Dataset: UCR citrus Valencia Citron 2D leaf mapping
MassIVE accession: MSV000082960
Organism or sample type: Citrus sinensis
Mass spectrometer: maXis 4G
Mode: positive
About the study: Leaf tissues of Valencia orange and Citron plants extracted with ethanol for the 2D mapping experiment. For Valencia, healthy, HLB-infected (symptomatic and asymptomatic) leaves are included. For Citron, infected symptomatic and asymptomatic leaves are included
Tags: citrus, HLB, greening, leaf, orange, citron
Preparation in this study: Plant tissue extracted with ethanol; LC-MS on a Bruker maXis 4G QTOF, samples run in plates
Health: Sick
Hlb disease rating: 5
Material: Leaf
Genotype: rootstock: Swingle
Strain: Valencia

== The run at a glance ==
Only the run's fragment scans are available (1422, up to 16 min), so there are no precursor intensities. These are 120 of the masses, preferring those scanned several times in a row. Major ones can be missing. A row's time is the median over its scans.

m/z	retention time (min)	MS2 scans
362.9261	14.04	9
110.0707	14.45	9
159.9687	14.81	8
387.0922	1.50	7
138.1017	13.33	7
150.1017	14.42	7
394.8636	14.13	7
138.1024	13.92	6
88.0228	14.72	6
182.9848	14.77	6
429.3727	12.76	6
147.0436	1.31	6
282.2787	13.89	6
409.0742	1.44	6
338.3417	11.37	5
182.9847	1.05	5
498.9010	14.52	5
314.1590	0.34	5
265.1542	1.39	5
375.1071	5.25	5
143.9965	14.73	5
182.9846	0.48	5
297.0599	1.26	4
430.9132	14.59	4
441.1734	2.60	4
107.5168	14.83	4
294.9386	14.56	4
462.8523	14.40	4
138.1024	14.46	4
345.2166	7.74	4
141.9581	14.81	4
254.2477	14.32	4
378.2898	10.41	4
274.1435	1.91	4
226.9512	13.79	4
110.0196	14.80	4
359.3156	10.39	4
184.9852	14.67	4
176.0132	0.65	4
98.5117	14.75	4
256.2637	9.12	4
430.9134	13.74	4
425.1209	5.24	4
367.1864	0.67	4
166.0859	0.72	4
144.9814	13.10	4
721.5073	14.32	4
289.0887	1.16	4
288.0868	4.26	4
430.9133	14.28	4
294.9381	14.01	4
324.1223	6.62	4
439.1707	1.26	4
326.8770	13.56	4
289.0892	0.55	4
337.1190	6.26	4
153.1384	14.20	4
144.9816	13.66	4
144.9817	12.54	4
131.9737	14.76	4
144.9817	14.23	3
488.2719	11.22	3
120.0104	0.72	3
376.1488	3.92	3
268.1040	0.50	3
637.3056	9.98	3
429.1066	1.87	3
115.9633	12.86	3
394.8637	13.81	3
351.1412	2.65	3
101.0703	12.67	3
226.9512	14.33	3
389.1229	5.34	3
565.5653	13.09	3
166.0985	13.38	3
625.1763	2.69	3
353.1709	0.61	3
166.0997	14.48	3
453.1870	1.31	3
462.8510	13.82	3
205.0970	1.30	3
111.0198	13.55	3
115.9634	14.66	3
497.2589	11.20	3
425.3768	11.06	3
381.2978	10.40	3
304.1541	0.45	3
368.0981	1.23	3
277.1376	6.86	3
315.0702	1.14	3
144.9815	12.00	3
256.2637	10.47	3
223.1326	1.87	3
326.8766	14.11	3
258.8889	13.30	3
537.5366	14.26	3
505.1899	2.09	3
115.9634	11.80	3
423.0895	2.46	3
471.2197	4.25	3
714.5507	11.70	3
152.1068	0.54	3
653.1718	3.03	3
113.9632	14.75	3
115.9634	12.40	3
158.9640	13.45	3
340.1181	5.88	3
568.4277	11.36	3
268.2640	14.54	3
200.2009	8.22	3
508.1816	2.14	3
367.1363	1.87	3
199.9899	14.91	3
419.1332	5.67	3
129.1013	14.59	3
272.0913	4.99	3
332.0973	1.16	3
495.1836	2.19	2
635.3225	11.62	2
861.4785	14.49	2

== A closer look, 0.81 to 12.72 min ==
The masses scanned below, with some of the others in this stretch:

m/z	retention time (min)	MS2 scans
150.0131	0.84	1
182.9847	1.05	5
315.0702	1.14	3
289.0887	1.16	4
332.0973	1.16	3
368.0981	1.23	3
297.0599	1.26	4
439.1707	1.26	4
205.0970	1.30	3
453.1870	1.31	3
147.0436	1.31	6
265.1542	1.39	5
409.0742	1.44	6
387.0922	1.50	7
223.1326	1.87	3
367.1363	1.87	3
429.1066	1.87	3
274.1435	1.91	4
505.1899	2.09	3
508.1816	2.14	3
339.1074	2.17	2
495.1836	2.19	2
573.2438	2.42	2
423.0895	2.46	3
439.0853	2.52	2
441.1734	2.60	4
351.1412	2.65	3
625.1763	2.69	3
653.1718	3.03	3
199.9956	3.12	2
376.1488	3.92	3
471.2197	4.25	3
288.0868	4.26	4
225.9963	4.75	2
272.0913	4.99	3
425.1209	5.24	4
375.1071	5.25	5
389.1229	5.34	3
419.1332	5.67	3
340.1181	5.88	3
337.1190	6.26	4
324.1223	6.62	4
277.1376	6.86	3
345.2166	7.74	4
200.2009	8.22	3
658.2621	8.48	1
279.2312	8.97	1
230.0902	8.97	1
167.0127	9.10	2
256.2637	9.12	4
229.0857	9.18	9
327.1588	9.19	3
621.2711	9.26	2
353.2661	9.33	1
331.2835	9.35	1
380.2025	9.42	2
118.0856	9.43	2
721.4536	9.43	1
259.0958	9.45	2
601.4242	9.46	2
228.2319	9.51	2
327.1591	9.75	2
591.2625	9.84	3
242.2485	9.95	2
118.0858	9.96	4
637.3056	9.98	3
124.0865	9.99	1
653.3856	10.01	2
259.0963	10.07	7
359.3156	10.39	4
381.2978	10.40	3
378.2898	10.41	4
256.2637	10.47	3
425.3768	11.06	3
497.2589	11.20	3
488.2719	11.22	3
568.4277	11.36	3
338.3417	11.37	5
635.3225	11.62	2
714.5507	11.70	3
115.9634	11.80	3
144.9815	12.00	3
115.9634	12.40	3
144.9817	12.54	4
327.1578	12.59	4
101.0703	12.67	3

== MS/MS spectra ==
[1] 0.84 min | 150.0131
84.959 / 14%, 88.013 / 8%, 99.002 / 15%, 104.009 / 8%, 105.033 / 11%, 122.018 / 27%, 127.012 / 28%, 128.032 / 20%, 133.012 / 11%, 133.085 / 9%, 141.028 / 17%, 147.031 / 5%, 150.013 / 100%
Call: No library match. No formula scored well. Neutral losses: CO to 122.018.

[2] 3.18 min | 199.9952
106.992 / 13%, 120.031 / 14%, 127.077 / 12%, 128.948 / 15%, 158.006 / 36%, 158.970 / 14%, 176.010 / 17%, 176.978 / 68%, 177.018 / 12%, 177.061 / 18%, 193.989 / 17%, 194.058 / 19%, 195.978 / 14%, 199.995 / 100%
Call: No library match. No formula scored well.

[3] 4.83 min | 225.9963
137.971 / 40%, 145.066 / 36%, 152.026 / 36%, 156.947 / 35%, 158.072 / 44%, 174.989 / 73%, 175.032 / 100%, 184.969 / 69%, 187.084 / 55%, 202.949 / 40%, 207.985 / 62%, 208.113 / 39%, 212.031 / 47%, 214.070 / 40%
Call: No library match. No formula scored well. Neutral losses: H2O to 207.985.

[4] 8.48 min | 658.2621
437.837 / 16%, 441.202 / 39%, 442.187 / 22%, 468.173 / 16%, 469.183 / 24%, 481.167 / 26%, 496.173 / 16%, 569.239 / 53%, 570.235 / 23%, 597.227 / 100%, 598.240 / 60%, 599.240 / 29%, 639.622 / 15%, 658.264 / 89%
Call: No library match. No formula scored well. Neutral losses: C2H4O2 to 598.240.

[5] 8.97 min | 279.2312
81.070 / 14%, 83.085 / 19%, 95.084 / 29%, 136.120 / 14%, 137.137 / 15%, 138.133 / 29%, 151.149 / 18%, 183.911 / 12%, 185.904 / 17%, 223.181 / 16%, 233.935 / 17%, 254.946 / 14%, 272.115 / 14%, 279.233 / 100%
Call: Ion formula probably C18H31O2+.

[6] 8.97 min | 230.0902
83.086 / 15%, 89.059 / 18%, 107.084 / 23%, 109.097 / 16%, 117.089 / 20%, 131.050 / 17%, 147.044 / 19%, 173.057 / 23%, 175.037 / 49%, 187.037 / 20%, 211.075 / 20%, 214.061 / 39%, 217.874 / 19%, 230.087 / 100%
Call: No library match. No formula scored well. Low-mass fragments fit 89.059 C4H9O2+, 83.086 C6H11+.

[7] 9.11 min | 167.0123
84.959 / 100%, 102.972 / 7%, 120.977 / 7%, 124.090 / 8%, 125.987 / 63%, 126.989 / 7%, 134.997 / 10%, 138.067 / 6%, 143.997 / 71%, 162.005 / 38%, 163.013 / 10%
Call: Reads as inorganic or metal-containing ion.

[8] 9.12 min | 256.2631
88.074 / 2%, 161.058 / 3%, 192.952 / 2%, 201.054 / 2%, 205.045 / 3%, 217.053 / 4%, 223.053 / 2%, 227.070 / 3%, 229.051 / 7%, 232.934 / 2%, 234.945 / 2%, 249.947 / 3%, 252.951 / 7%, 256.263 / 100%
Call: Ion formula probably C16H34NO+. This scan alone may not settle the call.

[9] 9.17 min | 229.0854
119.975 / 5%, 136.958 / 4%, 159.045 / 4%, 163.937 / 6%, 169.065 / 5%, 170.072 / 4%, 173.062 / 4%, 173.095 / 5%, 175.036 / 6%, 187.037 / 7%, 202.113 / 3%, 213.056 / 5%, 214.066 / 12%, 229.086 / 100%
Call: Ion formula probably C14H13O3+.

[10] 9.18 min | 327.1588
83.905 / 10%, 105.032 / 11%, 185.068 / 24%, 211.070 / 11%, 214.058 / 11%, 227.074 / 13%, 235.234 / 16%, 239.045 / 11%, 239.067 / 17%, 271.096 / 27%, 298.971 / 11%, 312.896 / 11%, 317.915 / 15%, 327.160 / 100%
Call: Ion formula probably C20H23O4+. Much of the strong signal is not assigned to this ion.

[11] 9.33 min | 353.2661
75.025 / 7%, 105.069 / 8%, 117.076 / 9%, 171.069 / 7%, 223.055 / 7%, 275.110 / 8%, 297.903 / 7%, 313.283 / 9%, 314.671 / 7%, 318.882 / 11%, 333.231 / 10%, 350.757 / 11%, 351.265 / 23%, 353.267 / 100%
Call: Ion formula C19H38NaO4+; adduct and structure open. Another ion of the same compound would help confirm this.

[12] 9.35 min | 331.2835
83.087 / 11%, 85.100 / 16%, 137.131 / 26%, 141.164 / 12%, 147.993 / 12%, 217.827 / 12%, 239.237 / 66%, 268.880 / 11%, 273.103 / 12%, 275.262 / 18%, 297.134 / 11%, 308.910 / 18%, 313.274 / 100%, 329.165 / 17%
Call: Tentatively the lipid MG 16:0 (C19H38O4, [M+H]+).
Fragment ions: 83.087: C6H11+ | 85.100: C6H13+ | 141.164: C10H21+ | 239.237: C16H31O+ loss of C3H8O3 | 313.274: C19H37O3+ loss of H2O

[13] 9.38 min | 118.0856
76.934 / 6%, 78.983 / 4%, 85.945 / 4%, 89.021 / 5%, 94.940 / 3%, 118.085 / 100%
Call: Ion formula C5H12NO2+; adduct and structure open. This scan alone may not settle the call.

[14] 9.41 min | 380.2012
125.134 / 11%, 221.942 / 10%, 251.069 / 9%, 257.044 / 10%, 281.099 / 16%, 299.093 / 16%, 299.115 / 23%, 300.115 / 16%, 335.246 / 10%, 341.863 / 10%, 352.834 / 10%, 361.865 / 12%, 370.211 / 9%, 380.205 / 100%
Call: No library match. No formula scored well. Low-mass fragments fit 125.134 C9H17+.

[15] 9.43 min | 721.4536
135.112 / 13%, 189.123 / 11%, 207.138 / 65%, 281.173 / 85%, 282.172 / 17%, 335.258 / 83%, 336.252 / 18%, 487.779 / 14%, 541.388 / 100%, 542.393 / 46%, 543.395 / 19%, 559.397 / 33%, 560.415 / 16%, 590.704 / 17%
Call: Ion formula probably C40H65O11+.
Fragment ions: 207.138: C13H19O2+ | 281.173: C16H25O4+ | 335.258: C21H35O3+ | 541.388: C34H53O5+ | 559.397: C34H55O6+

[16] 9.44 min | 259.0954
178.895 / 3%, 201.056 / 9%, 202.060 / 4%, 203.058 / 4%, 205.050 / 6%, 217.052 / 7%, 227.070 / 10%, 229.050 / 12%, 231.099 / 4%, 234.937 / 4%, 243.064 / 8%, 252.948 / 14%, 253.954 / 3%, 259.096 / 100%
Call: Ion formula probably C15H15O4+.

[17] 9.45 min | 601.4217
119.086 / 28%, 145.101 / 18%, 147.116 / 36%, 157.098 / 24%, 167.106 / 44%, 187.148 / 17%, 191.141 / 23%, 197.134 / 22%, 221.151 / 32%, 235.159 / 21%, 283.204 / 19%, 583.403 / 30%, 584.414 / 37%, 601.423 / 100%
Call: Ion formula C40H57O4+; adduct and structure open. This scan alone may not settle the call.
Fragment ions: 119.086: C9H11+ | 145.101: C11H13+ | 147.116: C11H15+ | 167.106: C10H15O2+ | 187.148: C14H19+ | 191.141: C13H19O+ | 283.204: C20H27O+ | 601.423: C40H57O4+ precursor

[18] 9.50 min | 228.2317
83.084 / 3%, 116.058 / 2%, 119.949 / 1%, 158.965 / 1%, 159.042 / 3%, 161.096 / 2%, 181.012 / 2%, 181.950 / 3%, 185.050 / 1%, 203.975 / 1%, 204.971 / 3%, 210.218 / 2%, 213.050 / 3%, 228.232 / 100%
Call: Ion formula probably C14H30NO+. This scan alone may not settle the call.

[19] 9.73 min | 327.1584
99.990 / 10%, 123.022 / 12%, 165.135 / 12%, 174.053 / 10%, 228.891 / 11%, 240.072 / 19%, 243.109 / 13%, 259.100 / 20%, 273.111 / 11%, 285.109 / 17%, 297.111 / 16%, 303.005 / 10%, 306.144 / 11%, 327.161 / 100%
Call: Ion formula probably C20H23O4+.

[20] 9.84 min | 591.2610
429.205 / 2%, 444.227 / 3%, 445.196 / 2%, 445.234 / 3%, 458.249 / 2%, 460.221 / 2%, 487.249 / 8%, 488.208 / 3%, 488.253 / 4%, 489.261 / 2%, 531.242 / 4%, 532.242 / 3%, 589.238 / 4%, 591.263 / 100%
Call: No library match. No formula scored well. Neutral losses: C2H4O2 to 531.242, C6H10O5 to 429.205.

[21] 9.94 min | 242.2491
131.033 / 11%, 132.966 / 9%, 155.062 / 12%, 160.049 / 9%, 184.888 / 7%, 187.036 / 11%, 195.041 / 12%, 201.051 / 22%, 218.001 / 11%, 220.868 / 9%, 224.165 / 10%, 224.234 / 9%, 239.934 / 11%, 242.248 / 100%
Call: Ion formula probably C15H32NO+. This scan alone may not settle the call.

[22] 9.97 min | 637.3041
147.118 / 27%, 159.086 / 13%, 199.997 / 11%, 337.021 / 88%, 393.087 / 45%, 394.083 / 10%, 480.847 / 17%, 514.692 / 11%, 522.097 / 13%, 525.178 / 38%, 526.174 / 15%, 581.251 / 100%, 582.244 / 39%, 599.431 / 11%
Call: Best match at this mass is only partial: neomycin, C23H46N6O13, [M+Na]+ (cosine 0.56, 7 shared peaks). No formula scored well.

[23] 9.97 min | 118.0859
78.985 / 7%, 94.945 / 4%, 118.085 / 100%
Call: Ion formula C5H12NO2+; adduct and structure open. This scan alone may not settle the call.

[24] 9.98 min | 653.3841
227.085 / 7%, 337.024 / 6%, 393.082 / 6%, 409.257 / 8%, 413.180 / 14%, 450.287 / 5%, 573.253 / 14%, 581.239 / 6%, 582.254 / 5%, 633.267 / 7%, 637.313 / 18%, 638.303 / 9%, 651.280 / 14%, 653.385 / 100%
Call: Ion formula probably C33H58NaO11+. This scan alone may not settle the call.

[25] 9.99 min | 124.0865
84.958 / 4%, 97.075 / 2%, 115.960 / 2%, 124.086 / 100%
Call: Ion formula probably C6H10N3+. This scan alone may not settle the call.

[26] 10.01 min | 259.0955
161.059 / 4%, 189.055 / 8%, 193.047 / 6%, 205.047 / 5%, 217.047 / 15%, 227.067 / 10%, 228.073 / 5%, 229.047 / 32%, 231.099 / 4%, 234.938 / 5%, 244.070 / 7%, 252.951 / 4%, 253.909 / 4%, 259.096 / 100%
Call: Ion formula probably C15H15O4+.

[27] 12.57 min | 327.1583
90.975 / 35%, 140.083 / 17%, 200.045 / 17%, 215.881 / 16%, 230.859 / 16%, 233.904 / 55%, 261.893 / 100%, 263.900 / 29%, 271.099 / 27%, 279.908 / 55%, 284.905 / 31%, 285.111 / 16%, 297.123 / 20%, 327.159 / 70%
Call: Ion formula probably C20H23O4+. This scan alone may not settle the call. Much of the strong signal is not assigned to this ion.

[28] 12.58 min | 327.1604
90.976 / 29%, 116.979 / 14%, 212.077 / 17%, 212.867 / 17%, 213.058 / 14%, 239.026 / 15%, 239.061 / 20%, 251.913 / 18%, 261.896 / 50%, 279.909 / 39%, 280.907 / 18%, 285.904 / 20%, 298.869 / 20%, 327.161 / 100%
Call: Ion formula probably C20H23O4+. This scan alone may not settle the call. Much of the strong signal is not assigned to this ion.

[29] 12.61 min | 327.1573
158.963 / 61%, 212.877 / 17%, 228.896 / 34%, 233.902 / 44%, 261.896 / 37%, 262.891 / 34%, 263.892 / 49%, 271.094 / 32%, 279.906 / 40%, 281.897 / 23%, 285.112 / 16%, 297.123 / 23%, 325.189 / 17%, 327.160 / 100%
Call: Ion formula probably C20H23O4+. This scan alone may not settle the call. Much of the strong signal is not assigned to this ion.

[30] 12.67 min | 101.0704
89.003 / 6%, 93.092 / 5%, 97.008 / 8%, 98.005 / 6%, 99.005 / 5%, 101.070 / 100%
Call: Ion formula probably C4H9N2O+. This scan alone may not settle the call.

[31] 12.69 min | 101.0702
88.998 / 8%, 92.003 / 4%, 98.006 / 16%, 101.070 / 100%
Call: Ion formula probably C4H9N2O+. This scan alone may not settle the call.

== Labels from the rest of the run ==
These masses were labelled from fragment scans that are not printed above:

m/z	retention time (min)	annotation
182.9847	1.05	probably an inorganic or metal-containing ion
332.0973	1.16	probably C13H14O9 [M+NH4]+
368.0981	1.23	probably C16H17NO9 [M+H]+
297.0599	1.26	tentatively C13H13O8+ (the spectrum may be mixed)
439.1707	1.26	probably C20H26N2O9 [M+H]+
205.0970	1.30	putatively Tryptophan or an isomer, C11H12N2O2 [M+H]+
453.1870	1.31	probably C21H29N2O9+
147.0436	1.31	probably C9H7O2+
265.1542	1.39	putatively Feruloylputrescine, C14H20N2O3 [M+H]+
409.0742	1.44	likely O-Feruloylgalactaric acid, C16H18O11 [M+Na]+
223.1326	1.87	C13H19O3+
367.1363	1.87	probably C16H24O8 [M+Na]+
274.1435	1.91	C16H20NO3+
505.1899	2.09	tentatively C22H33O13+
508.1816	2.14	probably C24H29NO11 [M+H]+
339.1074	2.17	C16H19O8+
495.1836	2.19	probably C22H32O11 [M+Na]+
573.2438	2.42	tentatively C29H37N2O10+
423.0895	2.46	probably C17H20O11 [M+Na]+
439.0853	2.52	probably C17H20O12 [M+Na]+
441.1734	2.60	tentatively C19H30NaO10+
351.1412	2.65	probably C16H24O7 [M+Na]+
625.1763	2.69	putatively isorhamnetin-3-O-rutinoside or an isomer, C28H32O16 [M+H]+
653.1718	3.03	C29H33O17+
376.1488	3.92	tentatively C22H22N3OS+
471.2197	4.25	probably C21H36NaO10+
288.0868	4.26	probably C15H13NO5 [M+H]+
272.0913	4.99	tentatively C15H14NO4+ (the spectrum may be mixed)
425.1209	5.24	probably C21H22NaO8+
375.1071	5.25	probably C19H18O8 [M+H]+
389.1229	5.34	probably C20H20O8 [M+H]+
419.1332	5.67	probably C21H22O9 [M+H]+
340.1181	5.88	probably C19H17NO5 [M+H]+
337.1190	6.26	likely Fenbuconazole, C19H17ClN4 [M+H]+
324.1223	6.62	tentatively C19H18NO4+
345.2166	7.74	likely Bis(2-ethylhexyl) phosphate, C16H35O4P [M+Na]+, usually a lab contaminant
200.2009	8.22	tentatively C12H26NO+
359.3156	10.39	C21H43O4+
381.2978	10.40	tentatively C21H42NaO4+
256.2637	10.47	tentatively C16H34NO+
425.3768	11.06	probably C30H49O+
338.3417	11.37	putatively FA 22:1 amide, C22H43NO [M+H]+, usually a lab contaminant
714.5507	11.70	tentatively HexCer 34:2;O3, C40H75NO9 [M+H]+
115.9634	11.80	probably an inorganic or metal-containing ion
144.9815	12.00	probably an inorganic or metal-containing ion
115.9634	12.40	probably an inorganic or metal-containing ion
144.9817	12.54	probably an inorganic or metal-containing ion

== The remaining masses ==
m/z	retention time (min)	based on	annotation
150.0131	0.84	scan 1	unknown
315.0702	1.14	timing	probably [M+H]+ of the molecule that gives 332.0973 (C13H14O9)
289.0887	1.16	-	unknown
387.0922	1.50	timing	probably [M+H]+ of the molecule that gives 409.0742 (likely O-Feruloylgalactaric acid)
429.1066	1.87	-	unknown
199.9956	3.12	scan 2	unknown
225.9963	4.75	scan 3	unknown
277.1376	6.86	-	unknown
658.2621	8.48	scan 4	unknown
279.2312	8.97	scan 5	tentatively C18H31O2+
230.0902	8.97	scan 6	unknown
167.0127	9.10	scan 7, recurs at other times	probably an inorganic or metal-containing ion (perhaps background, or a peak's tail)
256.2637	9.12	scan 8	tentatively C16H34NO+
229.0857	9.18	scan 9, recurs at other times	tentatively C14H13O3+ (perhaps background, or a peak's tail)
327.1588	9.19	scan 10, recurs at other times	tentatively C20H23O4+ (the spectrum may be mixed) (perhaps background, or a peak's tail)
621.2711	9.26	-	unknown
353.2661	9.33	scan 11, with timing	probably [M+Na]+ of the molecule that gives 331.2835 (tentatively MG 16:0)
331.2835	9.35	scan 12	tentatively MG 16:0, C19H38O4 [M+H]+
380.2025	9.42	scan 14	unknown
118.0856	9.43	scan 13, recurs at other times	probably C5H12NO2+ (perhaps background, or a peak's tail)
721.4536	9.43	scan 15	tentatively C40H65O11+
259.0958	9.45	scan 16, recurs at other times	tentatively C15H15O4+ (perhaps background, or a peak's tail)
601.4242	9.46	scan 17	probably C40H57O4+
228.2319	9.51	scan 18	tentatively C14H30NO+
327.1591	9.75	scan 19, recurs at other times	tentatively C20H23O4+ (perhaps background, or a peak's tail)
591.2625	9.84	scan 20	unknown
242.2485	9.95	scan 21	tentatively C15H32NO+
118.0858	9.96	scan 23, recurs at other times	probably C5H12NO2+ (perhaps background, or a peak's tail)
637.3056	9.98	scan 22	unknown
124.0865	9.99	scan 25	tentatively C6H10N3+
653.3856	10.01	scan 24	tentatively C33H58NaO11+
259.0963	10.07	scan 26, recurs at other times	tentatively C15H15O4+ (perhaps background, or a peak's tail)
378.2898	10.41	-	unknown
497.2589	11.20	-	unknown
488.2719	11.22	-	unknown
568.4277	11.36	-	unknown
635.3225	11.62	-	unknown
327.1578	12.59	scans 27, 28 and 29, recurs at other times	tentatively C20H23O4+ (the spectrum may be mixed) (perhaps background, or a peak's tail)
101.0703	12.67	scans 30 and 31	tentatively C4H9N2O+

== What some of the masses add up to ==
- At 1.16 min, 2 masses probably come from one molecule, C13H14O9: 332.0973 [M+NH4]+ and 315.0702 [M+H]+.
- At 1.44 min, 2 masses probably come from one molecule, likely O-Feruloylgalactaric acid (C16H18O11): 409.0742 [M+Na]+ and 387.0922 [M+H]+.
- At 9.35 min, 2 masses probably come from one molecule, tentatively MG 16:0 (C19H38O4): 331.2835 [M+H]+ and 353.2661 [M+Na]+.